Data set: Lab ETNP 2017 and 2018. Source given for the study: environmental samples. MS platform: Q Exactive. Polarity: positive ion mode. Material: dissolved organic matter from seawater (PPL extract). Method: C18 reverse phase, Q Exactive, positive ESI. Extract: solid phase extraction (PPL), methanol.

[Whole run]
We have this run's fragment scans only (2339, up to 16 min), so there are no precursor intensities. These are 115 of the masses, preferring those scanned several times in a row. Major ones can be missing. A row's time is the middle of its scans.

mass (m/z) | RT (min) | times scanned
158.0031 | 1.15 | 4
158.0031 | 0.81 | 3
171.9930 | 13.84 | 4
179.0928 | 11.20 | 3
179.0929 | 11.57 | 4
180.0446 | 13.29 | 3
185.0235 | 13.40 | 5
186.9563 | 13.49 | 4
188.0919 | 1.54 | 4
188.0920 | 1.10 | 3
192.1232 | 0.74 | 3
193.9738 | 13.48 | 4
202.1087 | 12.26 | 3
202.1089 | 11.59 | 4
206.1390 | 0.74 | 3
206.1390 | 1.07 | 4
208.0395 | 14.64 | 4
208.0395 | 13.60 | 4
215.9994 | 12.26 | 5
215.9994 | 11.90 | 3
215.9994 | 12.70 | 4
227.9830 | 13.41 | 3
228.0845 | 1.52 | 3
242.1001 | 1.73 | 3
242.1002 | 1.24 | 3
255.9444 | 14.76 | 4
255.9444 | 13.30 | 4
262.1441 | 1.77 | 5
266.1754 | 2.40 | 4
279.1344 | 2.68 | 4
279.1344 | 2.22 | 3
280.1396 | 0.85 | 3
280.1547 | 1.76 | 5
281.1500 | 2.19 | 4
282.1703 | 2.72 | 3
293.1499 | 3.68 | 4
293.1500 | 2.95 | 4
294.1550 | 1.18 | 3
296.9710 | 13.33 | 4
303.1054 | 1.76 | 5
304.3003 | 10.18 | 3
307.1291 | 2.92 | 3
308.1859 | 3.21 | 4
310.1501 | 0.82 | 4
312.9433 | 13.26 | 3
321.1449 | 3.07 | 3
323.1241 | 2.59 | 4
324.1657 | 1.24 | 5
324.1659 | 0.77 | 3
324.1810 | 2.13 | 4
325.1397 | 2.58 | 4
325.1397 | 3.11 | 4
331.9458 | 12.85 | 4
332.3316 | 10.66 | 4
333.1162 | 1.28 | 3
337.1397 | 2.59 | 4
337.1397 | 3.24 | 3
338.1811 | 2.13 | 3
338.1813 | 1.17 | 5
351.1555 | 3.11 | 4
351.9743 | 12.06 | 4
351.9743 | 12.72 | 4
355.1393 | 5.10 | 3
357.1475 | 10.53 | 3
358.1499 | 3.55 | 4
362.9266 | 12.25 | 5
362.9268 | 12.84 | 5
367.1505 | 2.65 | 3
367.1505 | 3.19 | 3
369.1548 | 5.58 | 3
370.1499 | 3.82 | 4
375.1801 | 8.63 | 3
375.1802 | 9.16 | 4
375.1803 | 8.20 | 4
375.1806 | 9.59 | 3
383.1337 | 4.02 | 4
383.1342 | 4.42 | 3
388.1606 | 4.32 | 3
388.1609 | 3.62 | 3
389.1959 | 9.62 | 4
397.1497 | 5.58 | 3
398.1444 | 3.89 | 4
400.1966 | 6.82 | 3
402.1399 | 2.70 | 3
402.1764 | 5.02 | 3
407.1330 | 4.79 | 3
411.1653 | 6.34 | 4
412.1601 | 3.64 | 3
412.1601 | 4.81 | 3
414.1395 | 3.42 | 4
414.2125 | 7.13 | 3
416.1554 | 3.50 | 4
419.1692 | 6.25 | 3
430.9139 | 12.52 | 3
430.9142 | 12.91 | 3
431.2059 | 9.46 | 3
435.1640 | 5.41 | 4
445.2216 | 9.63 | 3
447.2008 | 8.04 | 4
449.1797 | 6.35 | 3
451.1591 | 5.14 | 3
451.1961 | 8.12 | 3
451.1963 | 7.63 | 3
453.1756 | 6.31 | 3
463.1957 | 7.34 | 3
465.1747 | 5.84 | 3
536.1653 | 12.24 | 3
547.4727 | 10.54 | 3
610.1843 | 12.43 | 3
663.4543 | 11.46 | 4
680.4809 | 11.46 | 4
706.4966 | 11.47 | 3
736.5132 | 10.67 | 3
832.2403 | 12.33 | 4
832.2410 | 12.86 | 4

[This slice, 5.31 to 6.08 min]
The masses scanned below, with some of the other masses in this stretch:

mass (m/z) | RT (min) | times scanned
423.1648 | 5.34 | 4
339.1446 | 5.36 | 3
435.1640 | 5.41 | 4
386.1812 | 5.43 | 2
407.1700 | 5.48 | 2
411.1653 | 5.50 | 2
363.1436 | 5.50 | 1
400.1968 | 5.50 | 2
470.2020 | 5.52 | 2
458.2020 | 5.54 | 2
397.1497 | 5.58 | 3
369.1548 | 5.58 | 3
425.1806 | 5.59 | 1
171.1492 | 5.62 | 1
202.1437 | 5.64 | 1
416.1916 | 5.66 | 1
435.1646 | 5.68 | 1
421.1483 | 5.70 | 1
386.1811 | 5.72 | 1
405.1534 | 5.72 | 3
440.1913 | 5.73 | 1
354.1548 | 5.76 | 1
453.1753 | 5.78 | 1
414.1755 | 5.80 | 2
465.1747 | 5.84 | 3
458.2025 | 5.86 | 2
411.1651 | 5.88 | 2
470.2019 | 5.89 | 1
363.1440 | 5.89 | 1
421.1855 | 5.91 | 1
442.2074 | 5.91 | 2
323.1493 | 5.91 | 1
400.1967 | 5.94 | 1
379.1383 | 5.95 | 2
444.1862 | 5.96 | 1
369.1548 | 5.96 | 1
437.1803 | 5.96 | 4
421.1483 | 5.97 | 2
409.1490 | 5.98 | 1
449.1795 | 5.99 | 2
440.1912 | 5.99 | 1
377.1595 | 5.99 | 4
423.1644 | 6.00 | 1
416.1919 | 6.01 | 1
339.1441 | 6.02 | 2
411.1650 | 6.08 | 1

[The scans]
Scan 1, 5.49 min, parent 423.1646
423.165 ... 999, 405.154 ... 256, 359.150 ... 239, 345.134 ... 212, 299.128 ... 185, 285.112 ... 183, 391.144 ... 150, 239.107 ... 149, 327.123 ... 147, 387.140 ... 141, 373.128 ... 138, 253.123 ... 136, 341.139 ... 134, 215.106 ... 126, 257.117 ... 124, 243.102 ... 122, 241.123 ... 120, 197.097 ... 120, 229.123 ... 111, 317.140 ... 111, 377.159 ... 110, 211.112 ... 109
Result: C21H27O9+; most likely C21H26O9 as [M+H]+. No structure assigned.
Peak assignments: 197.097: C14H13O+; 211.112: C15H15O+; 215.106: C14H15O2+; 229.123: C15H17O2+ loss of C6H10O7; 239.107: C16H15O2+ loss of C5H12O7; 241.123: C16H17O2+ loss of C5H10O7; 243.102: C15H15O3+ loss of C6H12O6; 253.123: C17H17O2+ loss of C4H10O7; 257.117: C16H17O3+ loss of C5H10O6; 285.112: C17H17O4+ loss of C4H10O5; 299.128: C18H19O4+ loss of C3H8O5; 317.140: C18H21O5+ loss of C3H6O4; 327.123: C19H19O5+; 341.139: C20H21O5+; 345.134: C19H21O6+ loss of C2H6O3; 359.150: C20H23O6+ loss of CH2O2 + H2O; 373.128: C20H21O7+; 377.159: C20H25O7+ loss of CH2O2; 405.154: C21H25O8+ loss of H2O; 423.165: C21H27O9+ precursor

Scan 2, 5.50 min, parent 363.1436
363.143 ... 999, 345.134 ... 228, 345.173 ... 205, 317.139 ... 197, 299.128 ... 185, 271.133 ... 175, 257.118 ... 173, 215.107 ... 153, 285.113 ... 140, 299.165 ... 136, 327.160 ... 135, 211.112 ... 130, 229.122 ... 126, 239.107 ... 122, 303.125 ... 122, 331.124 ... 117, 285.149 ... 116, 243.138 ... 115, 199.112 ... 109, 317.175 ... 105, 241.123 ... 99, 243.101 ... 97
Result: The ion is C19H23O7+.
Peak assignments: 199.112: C14H15O+ loss of C5H8O6; 211.112: C15H15O+ loss of C4H8O6; 215.107: C14H15O2+ loss of C5H8O5; 229.122: C15H17O2+ loss of C4H6O5; 239.107: C16H15O2+ loss of C3H8O5; 241.123: C16H17O2+ loss of C3H6O5; 243.101: C15H15O3+ loss of C4H8O4; 243.138: C16H19O2+ loss of C3H4O5; 257.118: C16H17O3+ loss of C3H6O4; 271.133: C17H19O3+ loss of C2H4O4; 285.113: C17H17O4+ loss of C2H6O3; 285.149: C18H21O3+ loss of CH2O4; 299.128: C18H19O4+ loss of CH2O2 + H2O; 317.139: C18H21O5+ loss of CH2O2; 345.134: C19H21O6+ loss of H2O; 363.143: C19H23O7+ precursor

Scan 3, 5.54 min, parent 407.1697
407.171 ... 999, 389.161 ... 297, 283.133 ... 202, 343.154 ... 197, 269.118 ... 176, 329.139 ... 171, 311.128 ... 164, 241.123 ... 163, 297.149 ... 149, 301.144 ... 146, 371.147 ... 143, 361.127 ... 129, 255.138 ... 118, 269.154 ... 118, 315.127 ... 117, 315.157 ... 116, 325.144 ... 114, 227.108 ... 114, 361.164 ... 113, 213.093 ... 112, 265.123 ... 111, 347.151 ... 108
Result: C21H27O8+; most likely C21H26O8 as [M+H]+. No structure assigned.
Peak assignments: 227.108: C15H15O2+ loss of C6H12O6; 241.123: C16H17O2+ loss of C5H10O6; 255.138: C17H19O2+ loss of C4H8O6; 265.123: C18H17O2+; 269.118: C17H17O3+ loss of C4H10O5; 269.154: C18H21O2+ loss of C3H6O6; 283.133: C18H19O3+ loss of C3H8O5; 297.149: C19H21O3+ loss of C2H6O5; 301.144: C18H21O4+ loss of C3H6O4; 311.128: C19H19O4+; 325.144: C20H21O4+; 329.139: C19H21O5+ loss of C2H6O3; 343.154: C20H23O5+ loss of CH2O2 + H2O; 389.161: C21H25O7+ loss of H2O; 407.171: C21H27O8+ precursor

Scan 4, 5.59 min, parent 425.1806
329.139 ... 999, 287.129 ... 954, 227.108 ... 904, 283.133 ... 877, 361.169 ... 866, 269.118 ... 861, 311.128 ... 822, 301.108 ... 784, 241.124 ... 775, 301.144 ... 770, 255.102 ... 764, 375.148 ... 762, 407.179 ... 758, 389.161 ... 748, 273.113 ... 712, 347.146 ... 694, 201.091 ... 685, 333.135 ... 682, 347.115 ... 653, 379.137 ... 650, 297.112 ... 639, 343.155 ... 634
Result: The ion is C21H29O9+.
Peak assignments: 201.091: C13H13O2+; 227.108: C15H15O2+ loss of C6H14O7; 273.113: C16H17O4+ loss of C5H12O5; 283.133: C18H19O3+; 287.129: C17H19O4+ loss of C4H10O5; 297.112: C18H17O4+; 301.144: C18H21O4+ loss of C3H8O5; 311.128: C19H19O4+; 329.139: C19H21O5+; 333.135: C18H21O6+ loss of C3H8O3; 343.155: C20H23O5+; 389.161: C21H25O7+ loss of 2 H2O

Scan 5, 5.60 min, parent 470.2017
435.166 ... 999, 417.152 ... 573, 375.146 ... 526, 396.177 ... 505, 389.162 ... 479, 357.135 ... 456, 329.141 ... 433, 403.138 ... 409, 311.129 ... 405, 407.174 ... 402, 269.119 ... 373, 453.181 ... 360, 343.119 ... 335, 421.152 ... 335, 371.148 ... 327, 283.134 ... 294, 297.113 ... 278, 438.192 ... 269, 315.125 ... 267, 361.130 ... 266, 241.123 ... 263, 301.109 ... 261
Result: C22H32NO10+; most likely C22H28O10 as [M+NH4]+. No structure assigned.
Peak assignments: 241.123: C16H17O2+; 311.129: C19H19O4+; 343.119: C19H19O6+; 357.135: C20H21O6+; 361.130: C19H21O7+; 396.177: C20H28O8+•; 435.166: C22H27O9+ loss of H2O + NH3

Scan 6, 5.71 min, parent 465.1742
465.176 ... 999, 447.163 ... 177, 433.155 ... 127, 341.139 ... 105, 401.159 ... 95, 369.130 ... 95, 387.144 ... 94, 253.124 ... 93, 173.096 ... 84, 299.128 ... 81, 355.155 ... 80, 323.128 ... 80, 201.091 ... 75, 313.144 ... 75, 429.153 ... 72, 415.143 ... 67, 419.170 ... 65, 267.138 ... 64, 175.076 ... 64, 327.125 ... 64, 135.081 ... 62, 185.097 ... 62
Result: Best ion formula, uncertain: C21H30NaO10+.
Peak assignments: 135.081: C9H11O+; 173.096: C12H13O+; 175.076: C11H11O2+; 185.097: C13H13O+; 201.091: C13H13O2+; 253.124: C17H17O2+; 267.138: C18H19O2+; 299.128: C18H19O4+; 313.144: C19H21O4+; 323.128: C20H19O4+; 341.139: C20H21O5+; 387.144: C21H23O7+; 401.159: C20H26NaO7+ loss of CH2O2 + H2O; 447.163: C21H28NaO9+ loss of H2O; 465.176: C21H30NaO10+ precursor

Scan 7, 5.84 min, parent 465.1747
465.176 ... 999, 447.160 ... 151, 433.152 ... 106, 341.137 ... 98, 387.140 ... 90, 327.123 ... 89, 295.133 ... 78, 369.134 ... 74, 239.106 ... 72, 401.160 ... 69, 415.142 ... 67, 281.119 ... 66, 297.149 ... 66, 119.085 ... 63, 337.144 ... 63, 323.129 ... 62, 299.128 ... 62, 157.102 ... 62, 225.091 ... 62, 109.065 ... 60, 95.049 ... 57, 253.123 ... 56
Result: Best ion formula, uncertain: C23H29O10+. This scan alone may not settle the call.
Peak assignments: 95.049: C6H7O+; 109.065: C7H9O+; 119.085: C9H11+; 157.102: C12H13+; 225.091: C15H13O2+; 239.106: C16H15O2+; 253.123: C17H17O2+; 281.119: C18H17O3+ loss of C5H12O7; 295.133: C19H19O3+ loss of C4H10O7; 297.149: C19H21O3+ loss of C4H8O7; 299.128: C18H19O4+ loss of C5H10O6; 323.129: C20H19O4+; 327.123: C19H19O5+ loss of C4H10O5; 337.144: C21H21O4+; 369.134: C21H21O6+; 401.160: C22H25O7+ loss of CH2O2 + H2O; 465.176: C23H29O10+ precursor

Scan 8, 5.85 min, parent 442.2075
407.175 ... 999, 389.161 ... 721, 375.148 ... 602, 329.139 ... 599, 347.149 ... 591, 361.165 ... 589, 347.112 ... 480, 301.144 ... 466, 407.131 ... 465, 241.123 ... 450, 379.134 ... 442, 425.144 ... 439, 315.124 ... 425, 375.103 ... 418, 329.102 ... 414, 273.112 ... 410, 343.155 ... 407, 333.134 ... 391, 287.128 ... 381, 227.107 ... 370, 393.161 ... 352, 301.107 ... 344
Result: C21H32NO9+; most likely C21H28O9 as [M+NH4]+. No structure assigned.

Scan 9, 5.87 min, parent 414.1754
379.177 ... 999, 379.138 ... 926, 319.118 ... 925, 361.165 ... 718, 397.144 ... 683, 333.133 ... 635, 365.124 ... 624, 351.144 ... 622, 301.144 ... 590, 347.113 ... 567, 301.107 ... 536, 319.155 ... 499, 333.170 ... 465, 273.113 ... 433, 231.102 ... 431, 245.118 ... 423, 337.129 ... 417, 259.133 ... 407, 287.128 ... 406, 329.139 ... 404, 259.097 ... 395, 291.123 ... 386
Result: C19H28NO9+; most likely C19H24O9 as [M+NH4]+. No structure assigned.
Peak assignments: 231.102: C14H15O3+ loss of C5H13NO6; 245.118: C15H17O3+ loss of C4H11NO6; 259.133: C16H19O3+ loss of C3H9NO6; 273.113: C16H17O4+; 287.128: C17H19O4+; 291.123: C16H19O5+ loss of C3H9NO4; 301.107: C17H17O5+; 301.144: C18H21O4+; 319.118: C17H19O6+; 319.155: C18H23O5+ loss of CH5NO4; 333.133: C18H21O6+; 337.129: C17H21O7+ loss of C2H7NO2; 347.113: C18H19O7+; 351.144: C18H23O7+ loss of CH5NO2; 365.124: C18H21O8+; 379.138: C19H23O8+ loss of H2O + NH3

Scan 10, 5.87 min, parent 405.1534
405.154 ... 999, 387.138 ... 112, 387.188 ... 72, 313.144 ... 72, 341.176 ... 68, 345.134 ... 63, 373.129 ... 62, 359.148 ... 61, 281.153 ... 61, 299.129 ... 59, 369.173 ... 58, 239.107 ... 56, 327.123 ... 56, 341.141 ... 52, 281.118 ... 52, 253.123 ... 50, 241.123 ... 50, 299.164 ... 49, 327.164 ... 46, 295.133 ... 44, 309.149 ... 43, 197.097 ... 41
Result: Best ion formula, uncertain: C21H25O8+. This scan alone may not settle the call.
Peak assignments: 197.097: C14H13O+; 239.107: C16H15O2+ loss of C5H10O6; 241.123: C16H17O2+ loss of C5H8O6; 253.123: C17H17O2+ loss of C4H8O6; 281.118: C18H17O3+ loss of C3H8O5; 295.133: C19H19O3+ loss of C2H6O5; 299.129: C18H19O4+ loss of C3H6O4; 299.164: C19H23O3+ loss of C2H2O5; 309.149: C20H21O3+ loss of CH4O5; 313.144: C19H21O4+ loss of C2H4O4; 327.123: C19H19O5+ loss of C2H6O3; 345.134: C19H21O6+ loss of C2H4O2; 373.129: C20H21O7+ loss of CH4O; 405.154: C21H25O8+ precursor

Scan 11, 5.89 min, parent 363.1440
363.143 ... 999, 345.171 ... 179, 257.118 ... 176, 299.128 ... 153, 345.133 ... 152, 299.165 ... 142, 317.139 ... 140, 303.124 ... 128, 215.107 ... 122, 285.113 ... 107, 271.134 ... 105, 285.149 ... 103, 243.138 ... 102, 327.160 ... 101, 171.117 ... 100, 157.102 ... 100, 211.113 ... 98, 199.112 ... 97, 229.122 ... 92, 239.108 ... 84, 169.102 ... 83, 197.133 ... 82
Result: C19H23O7+; most likely C19H22O7 as [M+H]+. No structure assigned.
Peak assignments: 157.102: C12H13+; 169.102: C13H13+ loss of C6H10O7; 171.117: C13H15+ loss of C6H8O7; 197.133: C15H17+ loss of C4H6O7; 199.112: C14H15O+ loss of C5H8O6; 211.113: C15H15O+ loss of C4H8O6; 215.107: C14H15O2+ loss of C5H8O5; 229.122: C15H17O2+ loss of C4H6O5; 243.138: C16H19O2+ loss of C3H4O5; 257.118: C16H17O3+ loss of C3H6O4; 271.134: C17H19O3+ loss of C2H4O4; 285.113: C17H17O4+ loss of C2H6O3; 285.149: C18H21O3+ loss of CH2O4; 299.128: C18H19O4+ loss of CH2O2 + H2O; 303.124: C17H19O5+ loss of C2H4O2; 317.139: C18H21O5+ loss of CH2O2; 345.133: C19H21O6+ loss of H2O; 363.143: C19H23O7+ precursor

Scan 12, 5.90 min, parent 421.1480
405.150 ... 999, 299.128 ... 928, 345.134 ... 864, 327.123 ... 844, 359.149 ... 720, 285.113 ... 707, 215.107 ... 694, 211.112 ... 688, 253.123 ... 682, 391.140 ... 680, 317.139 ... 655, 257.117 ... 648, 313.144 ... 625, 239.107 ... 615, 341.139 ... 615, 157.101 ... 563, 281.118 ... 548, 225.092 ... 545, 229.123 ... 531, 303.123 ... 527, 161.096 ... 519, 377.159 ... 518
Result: Best ion formula, uncertain: C19H26NaO9+. This ion alone may not settle the call.
Peak assignments: 157.101: C12H13+; 161.096: C11H13O+; 211.112: C15H15O+; 215.107: C14H15O2+; 225.092: C15H13O2+; 229.123: C15H17O2+ loss of C4H9NaO7; 239.107: C16H15O2+; 253.123: C17H17O2+; 257.117: C16H17O3+; 281.118: C18H17O3+; 285.113: C17H17O4+; 299.128: C18H19O4+; 303.123: C17H19O5+; 317.139: C18H21O5+; 327.123: C19H19O5+; 345.134: C19H21O6+

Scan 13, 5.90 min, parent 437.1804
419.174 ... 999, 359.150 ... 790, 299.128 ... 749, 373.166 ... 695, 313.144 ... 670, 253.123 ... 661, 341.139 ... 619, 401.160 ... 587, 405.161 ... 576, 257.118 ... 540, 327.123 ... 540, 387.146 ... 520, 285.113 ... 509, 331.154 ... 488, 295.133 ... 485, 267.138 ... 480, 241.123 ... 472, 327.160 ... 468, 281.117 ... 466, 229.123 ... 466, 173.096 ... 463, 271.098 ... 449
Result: C22H29O9+; most likely C22H28O9 as [M+H]+. No structure assigned.
Peak assignments: 173.096: C12H13O+; 229.123: C15H17O2+; 241.123: C16H17O2+ loss of C6H12O7; 253.123: C17H17O2+ loss of C5H12O7; 257.118: C16H17O3+ loss of C6H12O6; 267.138: C18H19O2+ loss of C4H10O7; 285.113: C17H17O4+ loss of C5H12O5; 295.133: C19H19O3+; 299.128: C18H19O4+ loss of C4H10O5; 313.144: C19H21O4+ loss of C3H8O5; 327.123: C19H19O5+; 327.160: C20H23O4+ loss of C2H6O5; 331.154: C19H23O5+ loss of C3H6O4; 341.139: C20H21O5+; 359.150: C20H23O6+ loss of C2H6O3; 373.166: C21H25O6+ loss of CH2O2 + H2O; 387.146: C21H23O7+; 401.160: C22H25O7+ loss of 2 H2O

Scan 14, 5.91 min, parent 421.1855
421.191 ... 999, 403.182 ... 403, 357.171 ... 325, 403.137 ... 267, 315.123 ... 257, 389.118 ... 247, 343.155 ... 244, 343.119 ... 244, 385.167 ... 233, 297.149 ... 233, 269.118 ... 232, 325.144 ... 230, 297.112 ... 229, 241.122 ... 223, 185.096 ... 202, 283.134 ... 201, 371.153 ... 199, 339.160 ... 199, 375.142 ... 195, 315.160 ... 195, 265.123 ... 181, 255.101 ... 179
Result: C22H29O8+; most likely C22H28O8 as [M+H]+. No structure assigned.
Peak assignments: 185.096: C13H13O+; 241.122: C16H17O2+ loss of C6H12O6; 255.101: C16H15O3+ loss of C6H14O5; 269.118: C17H17O3+ loss of C5H12O5; 283.134: C18H19O3+ loss of C4H10O5; 297.149: C19H21O3+ loss of C3H8O5; 315.123: C18H19O5+ loss of C4H10O3; 315.160: C19H23O4+ loss of C3H6O4; 325.144: C20H21O4+; 339.160: C21H23O4+; 343.119: C19H19O6+; 343.155: C20H23O5+ loss of C2H6O3; 357.171: C21H25O5+ loss of CH2O2 + H2O; 421.191: C22H29O8+ precursor

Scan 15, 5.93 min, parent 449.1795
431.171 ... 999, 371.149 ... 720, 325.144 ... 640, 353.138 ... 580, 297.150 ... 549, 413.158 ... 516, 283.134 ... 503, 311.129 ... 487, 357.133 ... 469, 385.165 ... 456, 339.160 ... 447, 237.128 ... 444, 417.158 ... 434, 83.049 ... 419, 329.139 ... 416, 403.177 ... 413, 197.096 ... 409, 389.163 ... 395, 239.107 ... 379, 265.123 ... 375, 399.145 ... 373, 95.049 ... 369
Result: C23H29O9+; most likely C23H28O9 as [M+H]+. No structure assigned. This scan alone may not settle the call.
Peak assignments: 83.049: C5H7O+; 95.049: C6H7O+; 197.096: C14H13O+; 237.128: C17H17O+; 239.107: C16H15O2+; 265.123: C18H17O2+ loss of C5H12O7; 283.134: C18H19O3+ loss of C5H10O6; 297.150: C19H21O3+ loss of C4H8O6; 311.129: C19H19O4+ loss of C4H10O5; 325.144: C20H21O4+ loss of C3H8O5; 329.139: C19H21O5+ loss of C4H8O4; 339.160: C21H23O4+ loss of C2H6O5; 353.138: C21H21O5+; 357.133: C20H21O6+ loss of C3H8O3; 371.149: C21H23O6+ loss of C2H6O3; 385.165: C22H25O6+ loss of CH2O2 + H2O; 399.145: C22H23O7+; 431.171: C23H27O8+ loss of H2O

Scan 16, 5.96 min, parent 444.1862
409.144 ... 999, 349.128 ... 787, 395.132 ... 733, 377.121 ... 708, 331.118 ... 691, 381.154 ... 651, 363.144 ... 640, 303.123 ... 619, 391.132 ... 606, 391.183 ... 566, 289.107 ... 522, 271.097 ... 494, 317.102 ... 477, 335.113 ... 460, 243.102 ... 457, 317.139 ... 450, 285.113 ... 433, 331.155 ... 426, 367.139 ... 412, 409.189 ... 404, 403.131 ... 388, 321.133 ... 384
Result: C20H30NO10+; most likely C20H26O10 as [M+NH4]+. No structure assigned.
Peak assignments: 243.102: C15H15O3+; 285.113: C17H17O4+; 303.123: C17H19O5+; 317.102: C17H17O6+; 317.139: C18H21O5+; 321.133: C17H21O6+ loss of C3H9NO4; 331.118: C18H19O6+; 331.155: C19H23O5+; 335.113: C17H19O7+; 349.128: C18H21O7+; 363.144: C19H23O7+; 367.139: C18H23O8+ loss of C2H7NO2; 381.154: C19H25O8+ loss of CH5NO2

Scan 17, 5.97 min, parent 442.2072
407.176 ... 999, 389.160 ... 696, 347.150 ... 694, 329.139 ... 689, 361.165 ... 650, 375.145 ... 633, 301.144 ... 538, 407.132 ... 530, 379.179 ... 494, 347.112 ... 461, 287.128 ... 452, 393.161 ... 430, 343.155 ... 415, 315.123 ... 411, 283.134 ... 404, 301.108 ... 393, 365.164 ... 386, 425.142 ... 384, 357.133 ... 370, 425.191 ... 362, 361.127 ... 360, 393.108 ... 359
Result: C21H32NO9+; most likely C21H28O9 as [M+NH4]+. No structure assigned.
Peak assignments: 283.134: C18H19O3+; 301.144: C18H21O4+; 315.123: C18H19O5+; 329.139: C19H21O5+; 343.155: C20H23O5+; 347.112: C18H19O7+; 347.150: C19H23O6+; 357.133: C20H21O6+; 361.165: C20H25O6+; 375.145: C20H23O7+; 389.160: C21H25O7+ loss of 2 H2O + NH3

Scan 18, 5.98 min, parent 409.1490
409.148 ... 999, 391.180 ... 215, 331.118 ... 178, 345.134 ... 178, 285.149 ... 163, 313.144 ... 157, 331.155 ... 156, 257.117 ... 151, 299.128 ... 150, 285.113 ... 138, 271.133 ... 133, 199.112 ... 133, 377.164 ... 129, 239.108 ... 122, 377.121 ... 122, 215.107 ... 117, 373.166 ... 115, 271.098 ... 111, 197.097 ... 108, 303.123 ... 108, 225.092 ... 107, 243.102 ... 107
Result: Best ion formula, uncertain: C20H25O9+.
Peak assignments: 197.097: C14H13O+; 199.112: C14H15O+; 215.107: C14H15O2+ loss of C6H10O7; 225.092: C15H13O2+ loss of C5H12O7; 239.108: C16H15O2+ loss of C4H10O7; 243.102: C15H15O3+ loss of C5H10O6; 257.117: C16H17O3+ loss of C4H8O6; 271.133: C17H19O3+ loss of C3H6O6; 285.113: C17H17O4+ loss of C3H8O5; 285.149: C18H21O3+ loss of C2H4O6; 299.128: C18H19O4+ loss of C2H6O5; 303.123: C17H19O5+ loss of C3H6O4; 313.144: C19H21O4+ loss of CH4O5; 331.118: C18H19O6+ loss of C2H6O3; 331.155: C19H23O5+ loss of CH2O4; 345.134: C19H21O6+ loss of CH2O2 + H2O; 409.148: C20H25O9+ precursor
Structure candidates for C20H24O9 [M+H]+, most likely first: Eurycomanone, C=C1C(O)C2(O)OCC34C(CC5C(C)=CC(=O)C(O)C5(C)C23)OC(=O)C(O)C14O 32%; something else 68%

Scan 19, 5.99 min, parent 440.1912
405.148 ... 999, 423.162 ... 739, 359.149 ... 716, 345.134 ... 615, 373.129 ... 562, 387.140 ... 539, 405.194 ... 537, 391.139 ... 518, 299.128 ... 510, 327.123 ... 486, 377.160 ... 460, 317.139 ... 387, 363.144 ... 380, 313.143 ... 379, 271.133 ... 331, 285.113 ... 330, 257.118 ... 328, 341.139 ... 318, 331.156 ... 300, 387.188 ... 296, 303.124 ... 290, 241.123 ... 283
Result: The ion is C21H30NO9+.
Peak assignments: 241.123: C16H17O2+ loss of C5H13NO7; 257.118: C16H17O3+ loss of C5H13NO6; 271.133: C17H19O3+ loss of C4H11NO6; 299.128: C18H19O4+; 303.124: C17H19O5+ loss of C4H11NO4; 313.143: C19H21O4+; 317.139: C18H21O5+ loss of C3H9NO4; 327.123: C19H19O5+; 331.156: C19H23O5+ loss of C2H7NO4; 341.139: C20H21O5+; 345.134: C19H21O6+; 359.149: C20H23O6+; 363.144: C19H23O7+ loss of C2H7NO2; 373.129: C20H21O7+; 377.160: C20H25O7+ loss of CH5NO2; 387.188: C18H29NO8+•; 391.139: C20H23O8+

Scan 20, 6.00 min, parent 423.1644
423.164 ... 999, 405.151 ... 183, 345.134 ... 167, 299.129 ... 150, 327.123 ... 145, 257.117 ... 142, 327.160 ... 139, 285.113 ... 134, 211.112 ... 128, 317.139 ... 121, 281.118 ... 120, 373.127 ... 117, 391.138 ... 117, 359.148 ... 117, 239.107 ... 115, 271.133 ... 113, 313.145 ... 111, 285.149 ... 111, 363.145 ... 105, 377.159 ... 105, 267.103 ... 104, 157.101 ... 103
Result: C21H27O9+; most likely C21H26O9 as [M+H]+. No structure assigned.
Peak assignments: 157.101: C12H13+; 211.112: C15H15O+; 239.107: C16H15O2+ loss of C5H12O7; 257.117: C16H17O3+ loss of C5H10O6; 271.133: C17H19O3+ loss of C4H8O6; 281.118: C18H17O3+; 285.113: C17H17O4+ loss of C4H10O5; 285.149: C18H21O3+ loss of C3H6O6; 299.129: C18H19O4+ loss of C3H8O5; 313.145: C19H21O4+ loss of C2H6O5; 317.139: C18H21O5+ loss of C3H6O4; 327.123: C19H19O5+; 327.160: C20H23O4+ loss of CH4O5; 345.134: C19H21O6+ loss of C2H6O3; 363.145: C19H23O7+ loss of C2H4O2; 377.159: C20H25O7+ loss of CH2O2; 391.138: C20H23O8+ loss of CH4O; 423.164: C21H27O9+ precursor

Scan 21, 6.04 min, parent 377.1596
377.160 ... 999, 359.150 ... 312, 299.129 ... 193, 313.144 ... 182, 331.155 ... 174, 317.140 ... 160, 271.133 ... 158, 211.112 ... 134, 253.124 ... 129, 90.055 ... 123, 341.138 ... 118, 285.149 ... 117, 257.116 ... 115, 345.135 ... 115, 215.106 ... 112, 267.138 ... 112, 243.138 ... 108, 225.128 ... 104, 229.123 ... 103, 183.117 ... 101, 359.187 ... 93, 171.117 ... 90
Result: C20H25O7+; most likely C20H24O7 as [M+H]+. No structure assigned.
Peak assignments: 171.117: C13H15+; 183.117: C14H15+ loss of C6H10O7; 211.112: C15H15O+ loss of C5H10O6; 215.106: C14H15O2+ loss of C6H10O5; 225.128: C16H17O+ loss of C4H8O6; 229.123: C15H17O2+ loss of C5H8O5; 243.138: C16H19O2+ loss of C4H6O5; 267.138: C18H19O2+ loss of C2H6O5; 271.133: C17H19O3+ loss of C3H6O4; 285.149: C18H21O3+ loss of C2H4O4; 299.129: C18H19O4+ loss of C2H6O3; 313.144: C19H21O4+ loss of CH2O2 + H2O; 317.140: C18H21O5+ loss of C2H4O2; 331.155: C19H23O5+ loss of CH2O2; 341.138: C20H21O5+ loss of 2 H2O; 345.135: C19H21O6+ loss of CH4O; 359.150: C20H23O6+ loss of H2O; 377.160: C20H25O7+ precursor
Structure candidates for C20H24O7 [M+H]+, most likely first: Ailanthone, C=C1C(O)C2(O)OCC34C(CC5C(C)=CC(=O)C(O)C5(C)C23)OC(=O)CC14 6%; CC1C(=O)OC2CC34C5CC(C(C)(C)C)C36CC(=O)OC6OC4(C(=O)O5)C21 5%; Shinjudilactone, CC1=CC(=O)C(O)C2(C)C1CC1OC(=O)CC3C(C)C4(O)C(=O)OCC13C42 5%; something else 84%

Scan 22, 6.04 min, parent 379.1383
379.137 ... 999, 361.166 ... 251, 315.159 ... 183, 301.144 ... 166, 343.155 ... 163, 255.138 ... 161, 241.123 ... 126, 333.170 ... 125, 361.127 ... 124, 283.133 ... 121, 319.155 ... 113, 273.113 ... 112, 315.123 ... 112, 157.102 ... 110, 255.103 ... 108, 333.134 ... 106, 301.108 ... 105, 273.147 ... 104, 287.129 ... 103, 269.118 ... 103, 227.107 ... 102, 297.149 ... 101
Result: Best ion formula, uncertain: C19H23O8+.
Peak assignments: 157.102: C12H13+; 227.107: C15H15O2+ loss of C4H8O6; 241.123: C16H17O2+ loss of C3H6O6; 255.103: C16H15O3+ loss of C3H8O5; 255.138: C17H19O2+ loss of C2H4O6; 269.118: C17H17O3+ loss of C2H6O5; 273.113: C16H17O4+ loss of C3H6O4; 283.133: C18H19O3+ loss of CH4O5; 287.129: C17H19O4+ loss of C2H4O4; 301.108: C17H17O5+ loss of C2H6O3; 301.144: C18H21O4+ loss of CH2O4; 315.123: C18H19O5+ loss of CH2O2 + H2O; 333.134: C18H21O6+ loss of CH2O2; 379.137: C19H23O8+ precursor

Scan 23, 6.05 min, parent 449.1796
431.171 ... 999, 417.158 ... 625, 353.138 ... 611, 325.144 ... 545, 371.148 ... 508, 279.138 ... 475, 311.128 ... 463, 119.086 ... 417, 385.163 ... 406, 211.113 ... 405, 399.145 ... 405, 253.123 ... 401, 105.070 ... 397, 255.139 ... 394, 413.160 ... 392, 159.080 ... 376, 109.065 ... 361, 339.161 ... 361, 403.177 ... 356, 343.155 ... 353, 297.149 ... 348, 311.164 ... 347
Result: Best ion formula, uncertain: C23H29O9+. This scan alone may not settle the call.
Peak assignments: 105.070: C8H9+; 109.065: C7H9O+; 119.086: C9H11+; 159.080: C11H11O+; 211.113: C15H15O+; 253.123: C17H17O2+ loss of C6H12O7; 255.139: C17H19O2+ loss of C6H10O7; 279.138: C19H19O2+ loss of C4H10O7; 297.149: C19H21O3+ loss of C4H8O6; 311.128: C19H19O4+ loss of C4H10O5; 311.164: C20H23O3+ loss of C3H6O6; 325.144: C20H21O4+ loss of C3H8O5; 339.161: C21H23O4+ loss of C2H6O5; 343.155: C20H23O5+ loss of C3H6O4; 353.138: C21H21O5+; 399.145: C22H23O7+; 403.177: C22H27O7+ loss of CH2O2; 413.160: C23H25O7+ loss of 2 H2O; 431.171: C23H27O8+ loss of H2O

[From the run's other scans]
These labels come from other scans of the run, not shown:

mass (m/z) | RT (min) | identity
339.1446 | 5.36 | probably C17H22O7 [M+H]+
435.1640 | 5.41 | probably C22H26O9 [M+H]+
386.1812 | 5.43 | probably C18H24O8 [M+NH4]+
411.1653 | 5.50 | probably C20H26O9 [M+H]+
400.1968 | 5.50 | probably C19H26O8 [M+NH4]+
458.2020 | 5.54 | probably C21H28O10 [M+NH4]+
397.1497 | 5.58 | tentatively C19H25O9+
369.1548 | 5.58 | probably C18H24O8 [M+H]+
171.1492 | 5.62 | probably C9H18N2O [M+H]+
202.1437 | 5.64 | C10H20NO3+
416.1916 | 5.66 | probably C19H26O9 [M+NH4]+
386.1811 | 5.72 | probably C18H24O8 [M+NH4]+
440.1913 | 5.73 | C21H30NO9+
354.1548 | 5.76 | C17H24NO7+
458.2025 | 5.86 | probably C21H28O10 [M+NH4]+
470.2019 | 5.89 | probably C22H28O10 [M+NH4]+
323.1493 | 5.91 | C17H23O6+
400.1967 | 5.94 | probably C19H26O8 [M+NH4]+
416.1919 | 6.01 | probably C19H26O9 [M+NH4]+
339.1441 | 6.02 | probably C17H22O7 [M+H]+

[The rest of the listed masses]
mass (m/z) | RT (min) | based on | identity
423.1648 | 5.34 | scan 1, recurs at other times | probably C21H26O9 [M+H]+ (perhaps background, or a peak's tail)
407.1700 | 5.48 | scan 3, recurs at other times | probably C21H26O8 [M+H]+ (perhaps background, or a peak's tail)
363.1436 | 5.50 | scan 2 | C19H23O7+
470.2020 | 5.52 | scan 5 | probably C22H28O10 [M+NH4]+
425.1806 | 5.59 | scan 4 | C21H29O9+
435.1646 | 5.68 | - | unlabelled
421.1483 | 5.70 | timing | probably [M+Na]+ of the molecule that gives 416.1916 (C19H26O9)
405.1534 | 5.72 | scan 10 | tentatively C21H25O8+
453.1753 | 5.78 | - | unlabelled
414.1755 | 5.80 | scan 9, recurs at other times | probably C19H24O9 [M+NH4]+ (perhaps background, or a peak's tail)
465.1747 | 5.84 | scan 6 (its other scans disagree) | tentatively C21H30NaO10+
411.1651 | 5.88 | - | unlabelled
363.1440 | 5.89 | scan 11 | probably C19H22O7 [M+H]+
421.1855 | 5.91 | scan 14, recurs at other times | probably C22H28O8 [M+H]+ (perhaps background, or a peak's tail)
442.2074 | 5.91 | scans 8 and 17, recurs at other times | probably C21H28O9 [M+NH4]+ (perhaps background, or a peak's tail)
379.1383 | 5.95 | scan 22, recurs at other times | tentatively C19H23O8+ (perhaps background, or a peak's tail)
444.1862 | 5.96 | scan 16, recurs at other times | probably C20H26O10 [M+NH4]+ (perhaps background, or a peak's tail)
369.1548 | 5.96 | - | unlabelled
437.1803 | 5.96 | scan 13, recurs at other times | probably C22H28O9 [M+H]+ (perhaps background, or a peak's tail)
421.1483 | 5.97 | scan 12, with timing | probably [M+Na]+ of the molecule that gives 416.1919 (C19H26O9)
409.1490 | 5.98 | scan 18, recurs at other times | tentatively C20H25O9+ (perhaps background, or a peak's tail)
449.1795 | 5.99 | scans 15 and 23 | probably C23H28O9 [M+H]+
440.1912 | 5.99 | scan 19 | C21H30NO9+
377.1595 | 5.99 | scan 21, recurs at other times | probably C20H24O7 [M+H]+ (perhaps background, or a peak's tail)
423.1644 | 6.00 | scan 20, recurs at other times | probably C21H26O9 [M+H]+ (perhaps background, or a peak's tail)
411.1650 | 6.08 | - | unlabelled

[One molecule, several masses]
- At 5.66 min, 2 masses probably come from one molecule, C19H26O9: 416.1916 [M+NH4]+ and 421.1483 [M+Na]+.
- At 6.01 min, 2 masses probably come from one molecule, C19H26O9: 416.1919 [M+NH4]+ and 421.1483 [M+Na]+.